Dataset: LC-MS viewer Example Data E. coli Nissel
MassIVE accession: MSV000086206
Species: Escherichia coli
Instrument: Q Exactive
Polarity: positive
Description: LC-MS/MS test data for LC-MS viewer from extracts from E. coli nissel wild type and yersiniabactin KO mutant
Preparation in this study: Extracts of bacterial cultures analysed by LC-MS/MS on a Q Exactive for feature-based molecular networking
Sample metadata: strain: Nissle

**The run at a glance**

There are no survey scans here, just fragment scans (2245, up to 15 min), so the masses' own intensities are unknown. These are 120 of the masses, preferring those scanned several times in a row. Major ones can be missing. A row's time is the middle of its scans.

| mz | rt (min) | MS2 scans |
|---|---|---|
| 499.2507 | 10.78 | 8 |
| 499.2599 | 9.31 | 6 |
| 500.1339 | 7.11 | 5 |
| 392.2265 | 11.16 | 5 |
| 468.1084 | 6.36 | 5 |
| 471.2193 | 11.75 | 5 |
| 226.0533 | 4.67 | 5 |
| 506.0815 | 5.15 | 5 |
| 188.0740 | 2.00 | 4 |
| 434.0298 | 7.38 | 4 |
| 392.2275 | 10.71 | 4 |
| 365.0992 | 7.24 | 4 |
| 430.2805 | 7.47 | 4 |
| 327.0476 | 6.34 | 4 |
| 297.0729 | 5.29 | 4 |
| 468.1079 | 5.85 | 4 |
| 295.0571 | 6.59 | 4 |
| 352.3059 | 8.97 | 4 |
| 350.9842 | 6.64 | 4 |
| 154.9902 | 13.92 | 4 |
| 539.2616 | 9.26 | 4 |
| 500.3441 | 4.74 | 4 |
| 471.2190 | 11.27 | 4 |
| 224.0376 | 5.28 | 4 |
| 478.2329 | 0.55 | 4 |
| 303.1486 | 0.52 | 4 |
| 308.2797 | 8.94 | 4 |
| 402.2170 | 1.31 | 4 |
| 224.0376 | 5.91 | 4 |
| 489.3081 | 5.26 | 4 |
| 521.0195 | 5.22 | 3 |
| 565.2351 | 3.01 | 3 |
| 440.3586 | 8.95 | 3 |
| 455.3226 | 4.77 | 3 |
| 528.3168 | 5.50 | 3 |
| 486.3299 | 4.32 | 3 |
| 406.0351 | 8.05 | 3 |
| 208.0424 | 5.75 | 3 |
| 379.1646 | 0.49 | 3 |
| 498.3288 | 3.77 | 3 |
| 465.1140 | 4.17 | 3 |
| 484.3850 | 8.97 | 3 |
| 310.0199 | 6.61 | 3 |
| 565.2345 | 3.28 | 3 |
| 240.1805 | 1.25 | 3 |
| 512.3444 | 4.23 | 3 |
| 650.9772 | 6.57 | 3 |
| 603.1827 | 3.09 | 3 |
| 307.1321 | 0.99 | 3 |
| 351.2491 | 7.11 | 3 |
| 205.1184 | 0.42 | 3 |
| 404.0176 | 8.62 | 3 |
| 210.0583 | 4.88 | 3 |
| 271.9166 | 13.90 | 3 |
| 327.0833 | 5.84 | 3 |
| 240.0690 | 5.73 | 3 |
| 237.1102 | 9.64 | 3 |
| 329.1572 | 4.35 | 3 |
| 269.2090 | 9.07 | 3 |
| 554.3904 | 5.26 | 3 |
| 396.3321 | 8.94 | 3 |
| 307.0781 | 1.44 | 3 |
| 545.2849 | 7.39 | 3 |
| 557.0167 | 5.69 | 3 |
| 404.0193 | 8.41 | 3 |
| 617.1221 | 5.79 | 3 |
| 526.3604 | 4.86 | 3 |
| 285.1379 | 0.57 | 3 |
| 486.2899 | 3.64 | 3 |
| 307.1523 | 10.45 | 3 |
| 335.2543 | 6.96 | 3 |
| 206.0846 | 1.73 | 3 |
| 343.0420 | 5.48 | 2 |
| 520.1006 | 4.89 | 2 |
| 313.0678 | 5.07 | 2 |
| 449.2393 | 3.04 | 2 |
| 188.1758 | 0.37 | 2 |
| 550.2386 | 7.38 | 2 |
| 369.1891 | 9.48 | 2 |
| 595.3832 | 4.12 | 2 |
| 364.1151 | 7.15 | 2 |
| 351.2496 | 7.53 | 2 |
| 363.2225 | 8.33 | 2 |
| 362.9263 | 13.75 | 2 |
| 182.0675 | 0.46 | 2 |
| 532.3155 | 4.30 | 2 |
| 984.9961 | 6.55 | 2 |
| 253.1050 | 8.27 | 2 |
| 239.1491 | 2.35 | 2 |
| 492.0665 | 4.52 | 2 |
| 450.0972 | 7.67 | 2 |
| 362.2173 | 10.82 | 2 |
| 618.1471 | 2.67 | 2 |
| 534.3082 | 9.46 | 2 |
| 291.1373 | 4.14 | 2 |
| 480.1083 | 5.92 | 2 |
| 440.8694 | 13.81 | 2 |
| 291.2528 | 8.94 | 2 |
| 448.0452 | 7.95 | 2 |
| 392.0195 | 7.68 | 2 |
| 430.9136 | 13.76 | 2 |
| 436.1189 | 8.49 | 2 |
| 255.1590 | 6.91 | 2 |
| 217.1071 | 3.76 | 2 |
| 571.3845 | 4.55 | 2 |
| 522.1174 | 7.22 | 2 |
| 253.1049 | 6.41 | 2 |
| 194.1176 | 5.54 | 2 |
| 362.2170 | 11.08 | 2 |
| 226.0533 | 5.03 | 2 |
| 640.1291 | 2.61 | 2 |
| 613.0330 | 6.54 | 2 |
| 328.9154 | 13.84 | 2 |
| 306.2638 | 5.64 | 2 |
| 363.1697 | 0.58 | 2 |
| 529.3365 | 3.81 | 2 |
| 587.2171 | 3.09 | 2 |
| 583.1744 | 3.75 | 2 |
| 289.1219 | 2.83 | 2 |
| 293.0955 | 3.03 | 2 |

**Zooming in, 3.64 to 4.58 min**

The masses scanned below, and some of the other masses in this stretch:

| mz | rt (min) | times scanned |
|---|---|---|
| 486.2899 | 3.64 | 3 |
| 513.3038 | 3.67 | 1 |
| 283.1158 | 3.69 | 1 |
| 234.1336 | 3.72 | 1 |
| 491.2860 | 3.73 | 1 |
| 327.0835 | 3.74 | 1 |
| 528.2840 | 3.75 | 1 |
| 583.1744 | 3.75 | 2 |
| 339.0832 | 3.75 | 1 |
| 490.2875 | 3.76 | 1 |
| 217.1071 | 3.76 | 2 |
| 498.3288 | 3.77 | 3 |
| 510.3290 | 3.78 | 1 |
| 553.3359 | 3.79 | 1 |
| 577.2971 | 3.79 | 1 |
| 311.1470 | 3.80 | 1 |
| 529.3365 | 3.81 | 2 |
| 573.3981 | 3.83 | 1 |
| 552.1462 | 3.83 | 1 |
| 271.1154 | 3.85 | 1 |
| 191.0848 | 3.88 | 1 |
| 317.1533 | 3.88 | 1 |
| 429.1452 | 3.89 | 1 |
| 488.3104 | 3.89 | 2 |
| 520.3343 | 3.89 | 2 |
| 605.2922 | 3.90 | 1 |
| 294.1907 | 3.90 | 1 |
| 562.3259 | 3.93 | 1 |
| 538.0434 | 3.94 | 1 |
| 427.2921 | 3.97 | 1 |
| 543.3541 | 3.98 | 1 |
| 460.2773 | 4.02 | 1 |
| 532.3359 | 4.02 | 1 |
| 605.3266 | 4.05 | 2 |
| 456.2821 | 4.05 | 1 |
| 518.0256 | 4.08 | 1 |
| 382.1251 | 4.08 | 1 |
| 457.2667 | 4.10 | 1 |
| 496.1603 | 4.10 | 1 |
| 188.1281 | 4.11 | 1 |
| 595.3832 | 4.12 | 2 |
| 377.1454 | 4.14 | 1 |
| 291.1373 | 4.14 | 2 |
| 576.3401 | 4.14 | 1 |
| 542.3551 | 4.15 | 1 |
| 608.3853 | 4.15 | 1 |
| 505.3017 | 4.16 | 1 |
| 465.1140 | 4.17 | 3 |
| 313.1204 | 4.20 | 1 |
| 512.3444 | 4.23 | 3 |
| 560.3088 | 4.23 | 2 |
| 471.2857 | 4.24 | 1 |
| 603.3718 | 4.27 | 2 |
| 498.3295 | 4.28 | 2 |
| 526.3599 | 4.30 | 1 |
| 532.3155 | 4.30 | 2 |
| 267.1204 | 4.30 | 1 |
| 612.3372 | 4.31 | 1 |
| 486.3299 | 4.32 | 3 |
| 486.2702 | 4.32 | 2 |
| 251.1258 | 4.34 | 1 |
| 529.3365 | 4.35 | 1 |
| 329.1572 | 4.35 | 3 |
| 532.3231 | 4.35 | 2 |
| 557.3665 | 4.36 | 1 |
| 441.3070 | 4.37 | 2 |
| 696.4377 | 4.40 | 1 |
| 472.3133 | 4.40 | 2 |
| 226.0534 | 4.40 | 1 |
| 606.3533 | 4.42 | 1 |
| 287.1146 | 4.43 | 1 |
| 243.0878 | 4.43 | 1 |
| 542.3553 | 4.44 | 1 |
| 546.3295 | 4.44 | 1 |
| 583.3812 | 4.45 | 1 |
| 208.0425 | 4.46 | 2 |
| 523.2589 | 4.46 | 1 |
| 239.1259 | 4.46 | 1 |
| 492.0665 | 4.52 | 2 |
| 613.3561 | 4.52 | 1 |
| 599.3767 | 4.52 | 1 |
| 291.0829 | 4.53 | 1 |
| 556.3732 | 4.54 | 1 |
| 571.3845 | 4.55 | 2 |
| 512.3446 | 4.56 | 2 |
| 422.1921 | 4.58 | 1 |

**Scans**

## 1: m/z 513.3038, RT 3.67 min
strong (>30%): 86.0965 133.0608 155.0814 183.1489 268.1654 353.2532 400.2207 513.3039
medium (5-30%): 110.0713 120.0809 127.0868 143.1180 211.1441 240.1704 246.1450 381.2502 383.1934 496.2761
Likely formula C23H40N6O7 ([M+H]+, ion C23H41N6O7+).
Peak assignments:
- 513.3039 precursor
- 496.2761 C23H38N5O7+ (loss of NH3)
- 383.1934 C17H27N4O6+
- 381.2502 C19H33N4O4+
- 353.2532 C17H37O7+
- 268.1654 C13H22N3O3+
- 246.1450 C10H20N3O4+
- 240.1704 C12H22N3O2+
- 211.1441 C11H19N2O2+
- 183.1489 C10H19N2O+
- 155.0814 C7H11N2O2+
- 143.1180 C7H15N2O+
- 133.0608 C4H9N2O3+
- 127.0868 C6H11N2O+
- 120.0809 C8H10N+
- 110.0713 C5H8N3+
- 86.0965 C5H12N+

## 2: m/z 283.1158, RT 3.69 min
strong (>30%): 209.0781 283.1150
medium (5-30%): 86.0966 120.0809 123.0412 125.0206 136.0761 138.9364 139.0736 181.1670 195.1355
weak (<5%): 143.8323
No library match. No formula scored well. Fragments with one fitting formula: 136.0761 C8H10NO+, 120.0809 C8H10N+, 86.0966 C5H12N+.

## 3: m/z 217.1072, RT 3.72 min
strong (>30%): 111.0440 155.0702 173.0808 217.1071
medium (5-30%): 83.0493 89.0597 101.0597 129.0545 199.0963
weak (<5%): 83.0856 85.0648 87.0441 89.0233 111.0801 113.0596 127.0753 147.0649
Composition C10H17O5+; not identified further.
Peak assignments:
- 217.1071 precursor
- 199.0963 C10H15O4+ (loss of H2O)
- 173.0808 C8H13O4+ (loss of C2H4O)
- 155.0702 C8H11O3+ (loss of C2H6O2)
- 129.0545 C6H9O3+ (loss of C4H8O2)
- 127.0753 C7H11O2+ (loss of C3H6O3)
- 111.0440 C6H7O2+
- 101.0597 C5H9O2+
- 89.0597 C4H9O2+
- 83.0493 C5H7O+

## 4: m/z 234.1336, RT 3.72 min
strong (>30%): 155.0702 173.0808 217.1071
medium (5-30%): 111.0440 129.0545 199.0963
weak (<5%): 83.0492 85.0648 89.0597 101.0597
Composition C10H20NO5+; not identified further.
Peak assignments:
- 217.1071 C10H17O5+ (loss of NH3)
- 199.0963 C10H15O4+ (loss of H2O + NH3)
- 173.0808 C8H13O4+ (loss of C2H7NO)
- 155.0702 C8H11O3+
- 129.0545 C6H9O3+
- 111.0440 C6H7O2+

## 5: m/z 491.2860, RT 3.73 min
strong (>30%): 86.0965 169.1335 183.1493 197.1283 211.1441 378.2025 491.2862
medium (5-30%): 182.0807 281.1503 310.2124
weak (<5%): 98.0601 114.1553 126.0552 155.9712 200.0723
Likely formula C25H38N4O6 ([M+H]+, ion C25H39N4O6+). Class: Polypeptides.
Ranked candidates for C25H38N4O6 [M+H]+:
- CC(C)CC(N)C(=O)N1CCCC1C(=O)NC(C(=O)NC(Cc1ccc(O)cc1)C(=O)O)C(C)C (in silico): 6%
- CCC(C)C(N)C(=O)N1CCCC1C(=O)NC(C(=O)NC(Cc1ccc(O)cc1)C(=O)O)C(C)C (in silico): 6%
- not listed: 88%
Peak assignments:
- 491.2862 precursor
- 378.2025 C19H28N3O5+
- 310.2124 C16H28N3O3+
- 281.1503 C14H21N2O4+
- 211.1441 C11H19N2O2+
- 197.1283 C10H17N2O2+
- 183.1493 C10H19N2O+
- 182.0807 C9H12NO3+
- 169.1335 C9H17N2O+
- 86.0965 C5H12N+

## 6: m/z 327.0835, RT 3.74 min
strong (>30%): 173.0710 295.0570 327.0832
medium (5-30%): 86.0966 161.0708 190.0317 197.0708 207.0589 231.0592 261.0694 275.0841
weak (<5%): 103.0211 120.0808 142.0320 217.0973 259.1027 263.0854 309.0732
Likely formula C14H18N2O3S2 ([M+H]+, ion C14H19N2O3S2+).
Peak assignments:
- 327.0832 precursor
- 309.0732 C14H17N2O2S2+ (loss of H2O)
- 295.0570 C13H15N2O2S2+ (loss of CH4O)
- 275.0841 C14H15N2O2S+
- 263.0854 C13H15N2O2S+ (loss of CH4OS)
- 261.0694 C13H13N2O2S+
- 231.0592 C12H11N2OS+
- 217.0973 C12H13N2O2+
- 207.0589 C10H11N2OS+
- 197.0708 C12H9N2O+
- 190.0317 C10H8NOS+
- 173.0710 C10H9N2O+
- 161.0708 C9H9N2O+
- 142.0320 C6H8NOS+
- 120.0808 C8H10N+
- 103.0211 C4H7OS+
- 86.0966 C5H12N+

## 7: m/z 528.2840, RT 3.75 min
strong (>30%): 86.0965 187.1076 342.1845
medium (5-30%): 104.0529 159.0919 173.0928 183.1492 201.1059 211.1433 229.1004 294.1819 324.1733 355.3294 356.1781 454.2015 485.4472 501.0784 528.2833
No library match. No formula scored well. Fragments with one fitting formula: 159.0919 C10H11N2+, 86.0965 C5H12N+.

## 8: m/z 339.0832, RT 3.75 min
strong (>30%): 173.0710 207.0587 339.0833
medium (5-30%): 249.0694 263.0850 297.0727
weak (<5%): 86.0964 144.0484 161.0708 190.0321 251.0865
Likely formula C15H18N2O3S2 ([M+H]+, ion C15H19N2O3S2+).
Peak assignments:
- 339.0833 precursor
- 297.0727 C13H17N2O2S2+ (loss of C2H2O)
- 263.0850 C13H15N2O2S+ (loss of C2H4OS)
- 249.0694 C12H13N2O2S+ (loss of C3H6OS)
- 207.0587 C10H11N2OS+
- 173.0710 C10H9N2O+
- 161.0708 C9H9N2O+

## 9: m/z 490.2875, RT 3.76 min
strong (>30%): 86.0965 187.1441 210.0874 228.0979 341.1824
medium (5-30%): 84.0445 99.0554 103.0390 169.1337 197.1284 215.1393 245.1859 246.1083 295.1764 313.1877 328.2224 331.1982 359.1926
Likely formula C21H39N5O8 ([M+H]+, ion C21H40N5O8+).
Peak assignments:
- 359.1926 C15H27N4O6+
- 341.1824 C15H25N4O5+
- 331.1982 C14H27N4O5+
- 328.2224 C16H30N3O4+
- 313.1877 C14H25N4O4+
- 246.1083 C9H16N3O5+
- 245.1859 C12H25N2O3+
- 228.0979 C9H14N3O4+
- 215.1393 C10H19N2O3+
- 210.0874 C9H12N3O3+
- 197.1284 C10H17N2O2+
- 187.1441 C9H19N2O2+
- 169.1337 C9H17N2O+
- 103.0390 C4H7O3+
- 99.0554 C4H7N2O+
- 86.0965 C5H12N+
- 84.0445 C4H6NO+

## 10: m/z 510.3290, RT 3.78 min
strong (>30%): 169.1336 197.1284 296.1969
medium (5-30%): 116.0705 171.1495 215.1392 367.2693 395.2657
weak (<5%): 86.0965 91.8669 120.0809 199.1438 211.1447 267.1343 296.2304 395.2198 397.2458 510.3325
Likely formula C25H43N5O6 ([M+H]+, ion C25H44N5O6+). Class: Polypeptides.
Ranked candidates for C25H43N5O6 [M+H]+:
- CC(C)C(NC(=O)C1CCCN1)C(=O)NC(C(=O)NC(C(=O)N1CCCC1C(=O)O)C(C)C)C(C)C (in silico): 9%
- CC(C)C(N)C(=O)N1CCCC1C(=O)NC(C(=O)NC(C(=O)N1CCCC1C(=O)O)C(C)C)C(C)C (in silico): 8%
- not listed: 83%
Peak assignments:
- 510.3325 precursor
- 395.2657 C20H35N4O4+
- 367.2693 C19H35N4O3+
- 296.1969 C15H26N3O3+
- 215.1392 C10H19N2O3+
- 199.1438 C10H19N2O2+
- 197.1284 C10H17N2O2+
- 171.1495 C9H19N2O+
- 169.1336 C9H17N2O+
- 116.0705 C5H10NO2+

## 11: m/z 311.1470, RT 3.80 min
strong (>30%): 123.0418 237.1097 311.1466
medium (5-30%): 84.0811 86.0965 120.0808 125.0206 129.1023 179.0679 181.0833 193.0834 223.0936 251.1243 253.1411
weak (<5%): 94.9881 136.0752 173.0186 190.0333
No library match. No formula scored well. Fragments with one fitting formula: 129.1023 C6H13N2O+, 120.0808 C8H10N+, 86.0965 C5H12N+, 84.0811 C5H10N+.

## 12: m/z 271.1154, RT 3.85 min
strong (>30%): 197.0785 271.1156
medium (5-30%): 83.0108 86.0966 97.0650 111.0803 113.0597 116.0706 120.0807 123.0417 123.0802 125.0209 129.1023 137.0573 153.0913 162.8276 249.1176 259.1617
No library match. Tentative formulas, best first: C9H15N6O4+ 0.20. Fragments with one fitting formula: 129.1023 C6H13N2O+, 123.0802 C8H11O+, 120.0807 C8H10N+, 116.0706 C5H10NO2+, 113.0597 C6H9O2+, 111.0803 C7H11O+, 97.0650 C6H9O+, 86.0966 C5H12N+.

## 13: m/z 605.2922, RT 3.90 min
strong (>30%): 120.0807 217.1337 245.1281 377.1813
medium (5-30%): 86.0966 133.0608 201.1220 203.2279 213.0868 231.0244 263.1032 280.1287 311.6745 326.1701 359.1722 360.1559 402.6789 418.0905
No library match. No formula scored well. Fragments with one fitting formula: 120.0807 C8H10N+, 86.0966 C5H12N+.

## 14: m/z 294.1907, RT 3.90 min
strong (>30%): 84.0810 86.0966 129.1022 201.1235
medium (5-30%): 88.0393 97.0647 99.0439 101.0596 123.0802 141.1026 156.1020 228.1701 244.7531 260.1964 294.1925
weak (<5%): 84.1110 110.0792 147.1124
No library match. No formula scored well. Fragments with one fitting formula: 141.1026 C7H13N2O+, 129.1022 C6H13N2O+, 101.0596 C5H9O2+, 88.0393 C3H6NO2+, 86.0966 C5H12N+, 84.0810 C5H10N+.

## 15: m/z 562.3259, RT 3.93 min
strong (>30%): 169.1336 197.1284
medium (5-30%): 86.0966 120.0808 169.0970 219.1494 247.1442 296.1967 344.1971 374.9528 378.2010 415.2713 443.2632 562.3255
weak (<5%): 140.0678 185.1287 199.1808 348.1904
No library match. No formula scored well. Fragments with one fitting formula: 169.1336 C9H17N2O+, 169.0970 C8H13N2O2+, 120.0808 C8H10N+, 86.0966 C5H12N+.

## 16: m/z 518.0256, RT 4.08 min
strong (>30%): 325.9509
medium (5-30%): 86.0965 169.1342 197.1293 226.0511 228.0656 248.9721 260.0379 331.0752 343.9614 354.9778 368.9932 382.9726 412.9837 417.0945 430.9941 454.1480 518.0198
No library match. No formula scored well. Fragments with one fitting formula: 169.1342 C9H17N2O+, 86.0965 C5H12N+.

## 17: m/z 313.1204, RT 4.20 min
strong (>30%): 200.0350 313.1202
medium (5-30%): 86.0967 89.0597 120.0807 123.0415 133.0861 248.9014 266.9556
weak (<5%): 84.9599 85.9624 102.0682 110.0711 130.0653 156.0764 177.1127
Likely formula C12H22N2O4S ([M+Na]+, ion C12H22N2NaO4S+). Class: Carboxylic acids and derivatives. This ion alone may not settle the call.
Peak assignments:
- 313.1202 precursor
- 200.0350 C6H11NNaO3S+
- 177.1127 C8H17O4+
- 133.0861 C6H13O3+
- 130.0653 C9H8N+
- 123.0415 C5H8NaO2+
- 120.0807 C8H10N+
- 89.0597 C4H9O2+
- 86.0967 C5H12N+

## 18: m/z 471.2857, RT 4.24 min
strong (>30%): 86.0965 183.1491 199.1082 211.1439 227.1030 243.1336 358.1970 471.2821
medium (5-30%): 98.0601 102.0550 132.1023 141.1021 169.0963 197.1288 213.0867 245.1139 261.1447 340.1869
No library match. No formula scored well. Fragments with one fitting formula: 141.1021 C7H13N2O+, 132.1023 C6H14NO2+, 102.0550 C4H8NO2+, 98.0601 C5H8NO+, 86.0965 C5H12N+.

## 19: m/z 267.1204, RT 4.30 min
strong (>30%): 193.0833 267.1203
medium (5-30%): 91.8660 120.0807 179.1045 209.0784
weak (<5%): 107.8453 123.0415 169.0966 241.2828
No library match. No formula scored well. Fragments with one fitting formula: 120.0807 C8H10N+.

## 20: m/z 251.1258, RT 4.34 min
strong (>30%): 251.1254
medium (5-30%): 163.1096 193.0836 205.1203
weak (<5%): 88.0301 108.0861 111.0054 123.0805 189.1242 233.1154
Tentative composition C12H20NaO4+. The call may need more than this one scan.
Peak assignments:
- 251.1254 precursor
- 233.1154 C12H18NaO3+ (loss of H2O)
- 205.1203 C11H18NaO2+ (loss of CH2O2)
- 193.0836 C9H14NaO3+ (loss of C3H6O)
- 189.1242 C11H18NaO+ (loss of CH2O3)
- 163.1096 C9H16NaO+ (loss of C3H4O3)
- 123.0805 C8H11O+
- 111.0054 C3H4NaO3+
- 88.0301 C7H4+•

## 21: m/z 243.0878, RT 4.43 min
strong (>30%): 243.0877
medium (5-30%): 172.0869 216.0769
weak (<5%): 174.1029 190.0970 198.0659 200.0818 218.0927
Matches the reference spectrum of lumichrome. Formula C12H10N4O2, ion [M+H]+, structure Cc1cc2nc3nc(O)nc(O)c3nc2cc1C. Class: Organoheterocyclic compounds / Pteridines and derivatives.
Peak assignments:
- 243.0877 precursor
- 216.0769 C11H10N3O2+ (loss of HCN)
- 200.0818 C11H10N3O+ (loss of HNCO)
- 198.0659 C11H8N3O+ (loss of CH3NO)
- 172.0869 C10H10N3+ (loss of C2HNO2)

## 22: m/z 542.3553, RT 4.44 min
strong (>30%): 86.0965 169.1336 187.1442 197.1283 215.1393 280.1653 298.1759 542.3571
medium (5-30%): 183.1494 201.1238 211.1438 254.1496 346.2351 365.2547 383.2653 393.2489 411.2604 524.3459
Likely formula C26H47N5O7 ([M+H]+, ion C26H48N5O7+).
Peak assignments:
- 542.3571 precursor
- 524.3459 C26H46N5O6+ (loss of H2O)
- 411.2604 C20H35N4O5+
- 393.2489 C20H33N4O4+
- 383.2653 C19H35N4O4+
- 298.1759 C14H24N3O4+
- 280.1653 C14H22N3O3+
- 254.1496 C12H20N3O3+
- 215.1393 C10H19N2O3+
- 211.1438 C11H19N2O2+
- 201.1238 C9H17N2O3+
- 197.1283 C10H17N2O2+
- 187.1442 C9H19N2O2+
- 183.1494 C10H19N2O+
- 169.1336 C9H17N2O+
- 86.0965 C5H12N+

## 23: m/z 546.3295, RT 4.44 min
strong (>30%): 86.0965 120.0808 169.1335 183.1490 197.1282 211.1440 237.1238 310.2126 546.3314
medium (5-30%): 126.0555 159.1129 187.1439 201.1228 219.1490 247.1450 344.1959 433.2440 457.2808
Likely formula C28H43N5O6 ([M+H]+, ion C28H44N5O6+). Class: Polypeptides.
Peak assignments:
- 546.3314 precursor
- 457.2808 C25H37N4O4+ (loss of C3H7NO2)
- 433.2440 C22H33N4O5+
- 344.1959 C19H26N3O3+
- 310.2126 C16H28N3O3+
- 247.1450 C14H19N2O2+
- 237.1238 C12H17N2O3+
- 219.1490 C13H19N2O+
- 211.1440 C11H19N2O2+
- 201.1228 C9H17N2O3+
- 197.1282 C10H17N2O2+
- 187.1439 C9H19N2O2+
- 183.1490 C10H19N2O+
- 169.1335 C9H17N2O+
- 159.1129 C7H15N2O2+
- 126.0555 C6H8NO2+
- 120.0808 C8H10N+
- 86.0965 C5H12N+

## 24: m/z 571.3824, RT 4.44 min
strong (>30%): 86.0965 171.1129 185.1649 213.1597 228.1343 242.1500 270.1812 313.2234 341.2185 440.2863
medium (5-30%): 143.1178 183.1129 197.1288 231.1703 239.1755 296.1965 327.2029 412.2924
Likely formula C27H50N6O7 ([M+H]+, ion C27H51N6O7+). Class: Carboxylic acids and derivatives.
Peak assignments:
- 440.2863 C21H38N5O5+
- 412.2924 C20H38N5O4+
- 341.2185 C16H29N4O4+
- 327.2029 C15H27N4O4+
- 313.2234 C15H29N4O3+
- 296.1965 C15H26N3O3+
- 270.1812 C13H24N3O3+
- 242.1500 C11H20N3O3+
- 239.1755 C13H23N2O2+
- 231.1703 C11H23N2O3+
- 228.1343 C10H18N3O3+
- 213.1597 C11H21N2O2+
- 197.1288 C10H17N2O2+
- 185.1649 C10H21N2O+
- 183.1129 C9H15N2O2+
- 171.1129 C8H15N2O2+
- 143.1178 C7H15N2O+
- 86.0965 C5H12N+

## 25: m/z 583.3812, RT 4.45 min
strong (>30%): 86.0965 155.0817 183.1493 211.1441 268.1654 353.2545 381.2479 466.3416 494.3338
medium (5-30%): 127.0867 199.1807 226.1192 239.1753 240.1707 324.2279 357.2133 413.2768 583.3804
Likely formula C28H50N6O7 ([M+H]+, ion C28H51N6O7+). Class: Polypeptides.
Peak assignments:
- 583.3804 precursor
- 494.3338 C25H44N5O5+ (loss of C3H7NO2)
- 413.2768 C20H37N4O5+
- 357.2133 C16H29N4O5+
- 324.2279 C17H30N3O3+
- 268.1654 C13H22N3O3+
- 240.1707 C12H22N3O2+
- 239.1753 C13H23N2O2+
- 226.1192 C10H16N3O3+
- 211.1441 C11H19N2O2+
- 199.1807 C11H23N2O+
- 183.1493 C10H19N2O+
- 155.0817 C7H11N2O2+
- 127.0867 C6H11N2O+
- 86.0965 C5H12N+

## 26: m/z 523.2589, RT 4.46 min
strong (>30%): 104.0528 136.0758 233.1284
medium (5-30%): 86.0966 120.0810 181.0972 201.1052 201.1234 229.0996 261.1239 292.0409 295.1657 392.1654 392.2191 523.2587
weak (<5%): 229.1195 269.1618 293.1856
Likely formula C25H38N4O6S ([M+H]+, ion C25H39N4O6S+).
Peak assignments:
- 523.2587 precursor
- 392.2191 C20H30N3O5+
- 295.1657 C15H23N2O4+
- 269.1618 C12H21N4O3+
- 261.1239 C14H17N2O3+
- 233.1284 C13H17N2O2+
- 201.1234 C9H17N2O3+
- 201.1052 C9H17N2OS+
- 181.0972 C9H13N2O2+
- 136.0758 C8H10NO+
- 120.0810 C8H10N+
- 104.0528 C4H10NS+
- 86.0966 C5H12N+

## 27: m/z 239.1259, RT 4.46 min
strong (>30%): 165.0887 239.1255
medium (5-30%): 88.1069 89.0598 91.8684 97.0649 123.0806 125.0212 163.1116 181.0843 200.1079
Likely formula C11H20O4 ([M+Na]+, ion C11H20NaO4+).
Peak assignments:
- 239.1255 precursor
- 181.0843 C8H14NaO3+ (loss of C3H6O)
- 165.0887 C8H14NaO2+ (loss of C3H6O2)
- 163.1116 C11H15O+
- 125.0212 C4H6NaO3+
- 123.0806 C8H11O+
- 97.0649 C6H9O+
- 89.0598 C4H9O2+

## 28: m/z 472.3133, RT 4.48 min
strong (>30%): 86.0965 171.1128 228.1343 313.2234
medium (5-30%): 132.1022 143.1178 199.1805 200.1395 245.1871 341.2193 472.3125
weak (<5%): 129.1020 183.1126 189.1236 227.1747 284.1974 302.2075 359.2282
Likely formula C22H41N5O6 ([M+H]+, ion C22H42N5O6+).
Peak assignments:
- 472.3125 precursor
- 341.2193 C16H29N4O4+
- 313.2234 C15H29N4O3+
- 284.1974 C14H26N3O3+
- 228.1343 C10H18N3O3+
- 200.1395 C9H18N3O2+
- 199.1805 C11H23N2O+
- 183.1126 C9H15N2O2+
- 171.1128 C8H15N2O2+
- 143.1178 C7H15N2O+
- 132.1022 C6H14NO2+
- 86.0965 C5H12N+

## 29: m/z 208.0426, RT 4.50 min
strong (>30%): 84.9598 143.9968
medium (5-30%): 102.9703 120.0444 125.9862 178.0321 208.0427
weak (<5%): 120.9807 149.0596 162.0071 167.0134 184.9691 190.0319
Reads as calcium adduct ion (CaC4H14N3O2S+).

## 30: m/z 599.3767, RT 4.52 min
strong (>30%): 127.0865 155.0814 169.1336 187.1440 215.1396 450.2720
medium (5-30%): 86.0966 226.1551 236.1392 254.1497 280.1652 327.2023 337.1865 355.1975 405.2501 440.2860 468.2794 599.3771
Likely formula C28H50N6O8 ([M+H]+, ion C28H51N6O8+). Class: Polypeptides.
Peak assignments:
- 599.3771 precursor
- 450.2720 C22H36N5O5+
- 440.2860 C21H38N5O5+
- 355.1975 C16H27N4O5+
- 280.1652 C14H22N3O3+
- 254.1497 C12H20N3O3+
- 236.1392 C12H18N3O2+
- 226.1551 C11H20N3O2+
- 215.1396 C10H19N2O3+
- 187.1440 C9H19N2O2+
- 169.1336 C9H17N2O+
- 155.0814 C7H11N2O2+
- 127.0865 C6H11N2O+
- 86.0966 C5H12N+

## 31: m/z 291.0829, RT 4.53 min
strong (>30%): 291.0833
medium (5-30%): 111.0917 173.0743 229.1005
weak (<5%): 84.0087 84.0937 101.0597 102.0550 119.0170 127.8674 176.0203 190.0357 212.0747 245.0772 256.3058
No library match. Tentative formulas, best first: C11H19N2O3S2+ 0.72. If right, neutral C11H18N2O3S2, [M+H]+. Under C11H19N2O3S2+: fragments: 245.0772 C10H17N2OS2+, 229.1005 C10H17N2O2S+, 212.0747 C10H14NO2S+, 190.0357 C7H12NOS2+, 176.0203 C6H10NOS2+, 173.0743 C7H13N2OS+, 119.0170 C4H7O2S+, 111.0917 C6H11N2+, 102.0550 C4H8NO2+, 101.0597 C5H9O2+, 84.0087 C3H2NO2+. Mass differences fit CH2O2 to 245.0772.

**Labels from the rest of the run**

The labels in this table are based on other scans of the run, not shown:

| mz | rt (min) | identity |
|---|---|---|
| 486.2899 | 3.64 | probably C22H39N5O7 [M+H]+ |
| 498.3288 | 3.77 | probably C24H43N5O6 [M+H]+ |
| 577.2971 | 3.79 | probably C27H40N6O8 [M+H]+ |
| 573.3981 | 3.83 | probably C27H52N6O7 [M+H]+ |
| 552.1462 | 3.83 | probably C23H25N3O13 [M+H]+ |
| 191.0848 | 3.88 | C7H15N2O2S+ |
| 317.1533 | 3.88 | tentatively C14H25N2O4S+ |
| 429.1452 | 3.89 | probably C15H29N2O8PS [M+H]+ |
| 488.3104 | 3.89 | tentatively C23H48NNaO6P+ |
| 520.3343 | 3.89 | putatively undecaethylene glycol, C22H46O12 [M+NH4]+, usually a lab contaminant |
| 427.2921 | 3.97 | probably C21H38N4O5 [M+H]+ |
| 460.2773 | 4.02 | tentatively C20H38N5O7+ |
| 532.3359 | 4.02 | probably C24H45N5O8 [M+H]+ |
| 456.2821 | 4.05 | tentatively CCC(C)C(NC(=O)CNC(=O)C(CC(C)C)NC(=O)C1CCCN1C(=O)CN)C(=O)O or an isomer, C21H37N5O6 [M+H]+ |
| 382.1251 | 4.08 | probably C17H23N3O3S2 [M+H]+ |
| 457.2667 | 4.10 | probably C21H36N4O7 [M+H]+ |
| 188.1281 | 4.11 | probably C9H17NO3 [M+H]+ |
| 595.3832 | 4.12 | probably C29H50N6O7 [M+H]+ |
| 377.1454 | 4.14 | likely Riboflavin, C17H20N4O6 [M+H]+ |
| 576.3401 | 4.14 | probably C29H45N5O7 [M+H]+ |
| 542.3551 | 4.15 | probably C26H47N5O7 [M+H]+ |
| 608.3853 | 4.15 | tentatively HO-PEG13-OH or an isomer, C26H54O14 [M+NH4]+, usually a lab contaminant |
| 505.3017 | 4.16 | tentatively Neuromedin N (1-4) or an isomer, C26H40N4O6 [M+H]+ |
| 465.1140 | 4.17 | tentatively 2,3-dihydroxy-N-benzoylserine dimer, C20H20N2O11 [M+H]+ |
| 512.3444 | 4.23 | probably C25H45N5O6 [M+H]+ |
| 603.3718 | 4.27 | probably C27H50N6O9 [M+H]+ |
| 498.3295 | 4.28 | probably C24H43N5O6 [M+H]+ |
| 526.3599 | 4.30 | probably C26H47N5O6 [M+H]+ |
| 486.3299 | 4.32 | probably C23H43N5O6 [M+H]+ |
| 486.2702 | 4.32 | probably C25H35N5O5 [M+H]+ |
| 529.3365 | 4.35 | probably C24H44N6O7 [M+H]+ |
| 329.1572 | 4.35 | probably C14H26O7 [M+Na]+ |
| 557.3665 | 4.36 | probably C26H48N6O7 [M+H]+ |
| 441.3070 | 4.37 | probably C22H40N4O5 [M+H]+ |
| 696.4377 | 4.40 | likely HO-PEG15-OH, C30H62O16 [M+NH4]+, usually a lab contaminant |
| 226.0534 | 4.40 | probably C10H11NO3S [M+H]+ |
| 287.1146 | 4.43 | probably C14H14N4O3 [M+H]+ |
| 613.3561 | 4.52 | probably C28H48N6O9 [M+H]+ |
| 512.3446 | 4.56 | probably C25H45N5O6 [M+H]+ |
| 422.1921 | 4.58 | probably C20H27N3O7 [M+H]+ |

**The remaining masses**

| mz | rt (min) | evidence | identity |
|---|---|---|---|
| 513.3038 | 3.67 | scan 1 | probably C23H40N6O7 [M+H]+ |
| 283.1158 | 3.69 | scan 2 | unknown |
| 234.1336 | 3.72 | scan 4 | C10H20NO5+ |
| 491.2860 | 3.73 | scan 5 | probably C25H38N4O6 [M+H]+ |
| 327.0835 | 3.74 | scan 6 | probably C14H18N2O3S2 [M+H]+ |
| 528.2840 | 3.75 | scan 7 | unknown |
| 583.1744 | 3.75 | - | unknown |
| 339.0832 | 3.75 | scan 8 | probably C15H18N2O3S2 [M+H]+ |
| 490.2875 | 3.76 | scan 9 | probably C21H39N5O8 [M+H]+ |
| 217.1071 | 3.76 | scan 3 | C10H17O5+ |
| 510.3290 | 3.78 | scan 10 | probably C25H43N5O6 [M+H]+ |
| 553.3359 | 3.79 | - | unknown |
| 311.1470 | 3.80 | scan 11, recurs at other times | unknown (perhaps background, or a peak's tail) |
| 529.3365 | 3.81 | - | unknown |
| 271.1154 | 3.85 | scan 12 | unknown |
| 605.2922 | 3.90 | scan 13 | unknown |
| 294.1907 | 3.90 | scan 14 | unknown |
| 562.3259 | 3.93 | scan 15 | unknown |
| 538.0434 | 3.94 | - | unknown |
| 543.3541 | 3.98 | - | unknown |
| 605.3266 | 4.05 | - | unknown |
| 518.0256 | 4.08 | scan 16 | unknown |
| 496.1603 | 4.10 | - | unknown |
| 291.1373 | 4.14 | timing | probably [M+H]+ of the molecule that gives 313.1204 (C12H22N2O4S) |
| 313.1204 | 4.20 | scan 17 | probably C12H22N2O4S [M+Na]+ |
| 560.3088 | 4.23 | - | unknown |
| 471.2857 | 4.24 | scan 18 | unknown |
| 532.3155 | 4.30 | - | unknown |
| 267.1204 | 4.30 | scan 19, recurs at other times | unknown (perhaps background, or a peak's tail) |
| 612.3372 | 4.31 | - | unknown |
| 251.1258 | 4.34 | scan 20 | tentatively C12H20NaO4+ |
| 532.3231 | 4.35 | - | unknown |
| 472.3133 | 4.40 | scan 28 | probably C22H41N5O6 [M+H]+ |
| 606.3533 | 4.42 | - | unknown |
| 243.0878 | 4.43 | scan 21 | putatively lumichrome, C12H10N4O2 [M+H]+ |
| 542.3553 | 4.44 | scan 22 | probably C26H47N5O7 [M+H]+ |
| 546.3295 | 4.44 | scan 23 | probably C28H43N5O6 [M+H]+ |
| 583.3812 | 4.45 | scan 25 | probably C28H50N6O7 [M+H]+ |
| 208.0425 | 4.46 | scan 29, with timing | probably [M+H-H2O]+ of the molecule that gives 226.0534 (C10H11NO3S) |
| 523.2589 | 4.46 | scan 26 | probably C25H38N4O6S [M+H]+ |
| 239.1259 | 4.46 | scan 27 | probably C11H20O4 [M+Na]+ |
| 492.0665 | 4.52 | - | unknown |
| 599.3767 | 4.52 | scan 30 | probably C28H50N6O8 [M+H]+ |
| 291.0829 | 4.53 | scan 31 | unknown |
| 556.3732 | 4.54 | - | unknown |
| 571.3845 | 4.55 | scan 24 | probably C27H50N6O7 [M+H]+ |

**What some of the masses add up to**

- At 4.20 min, 2 masses probably come from one molecule, C12H22N2O4S: 313.1204 [M+Na]+ and 291.1373 [M+H]+.
- At 4.40 min, 2 masses probably come from one molecule, C10H11NO3S: 226.0534 [M+H]+ and 208.0425 [M+H-H2O]+.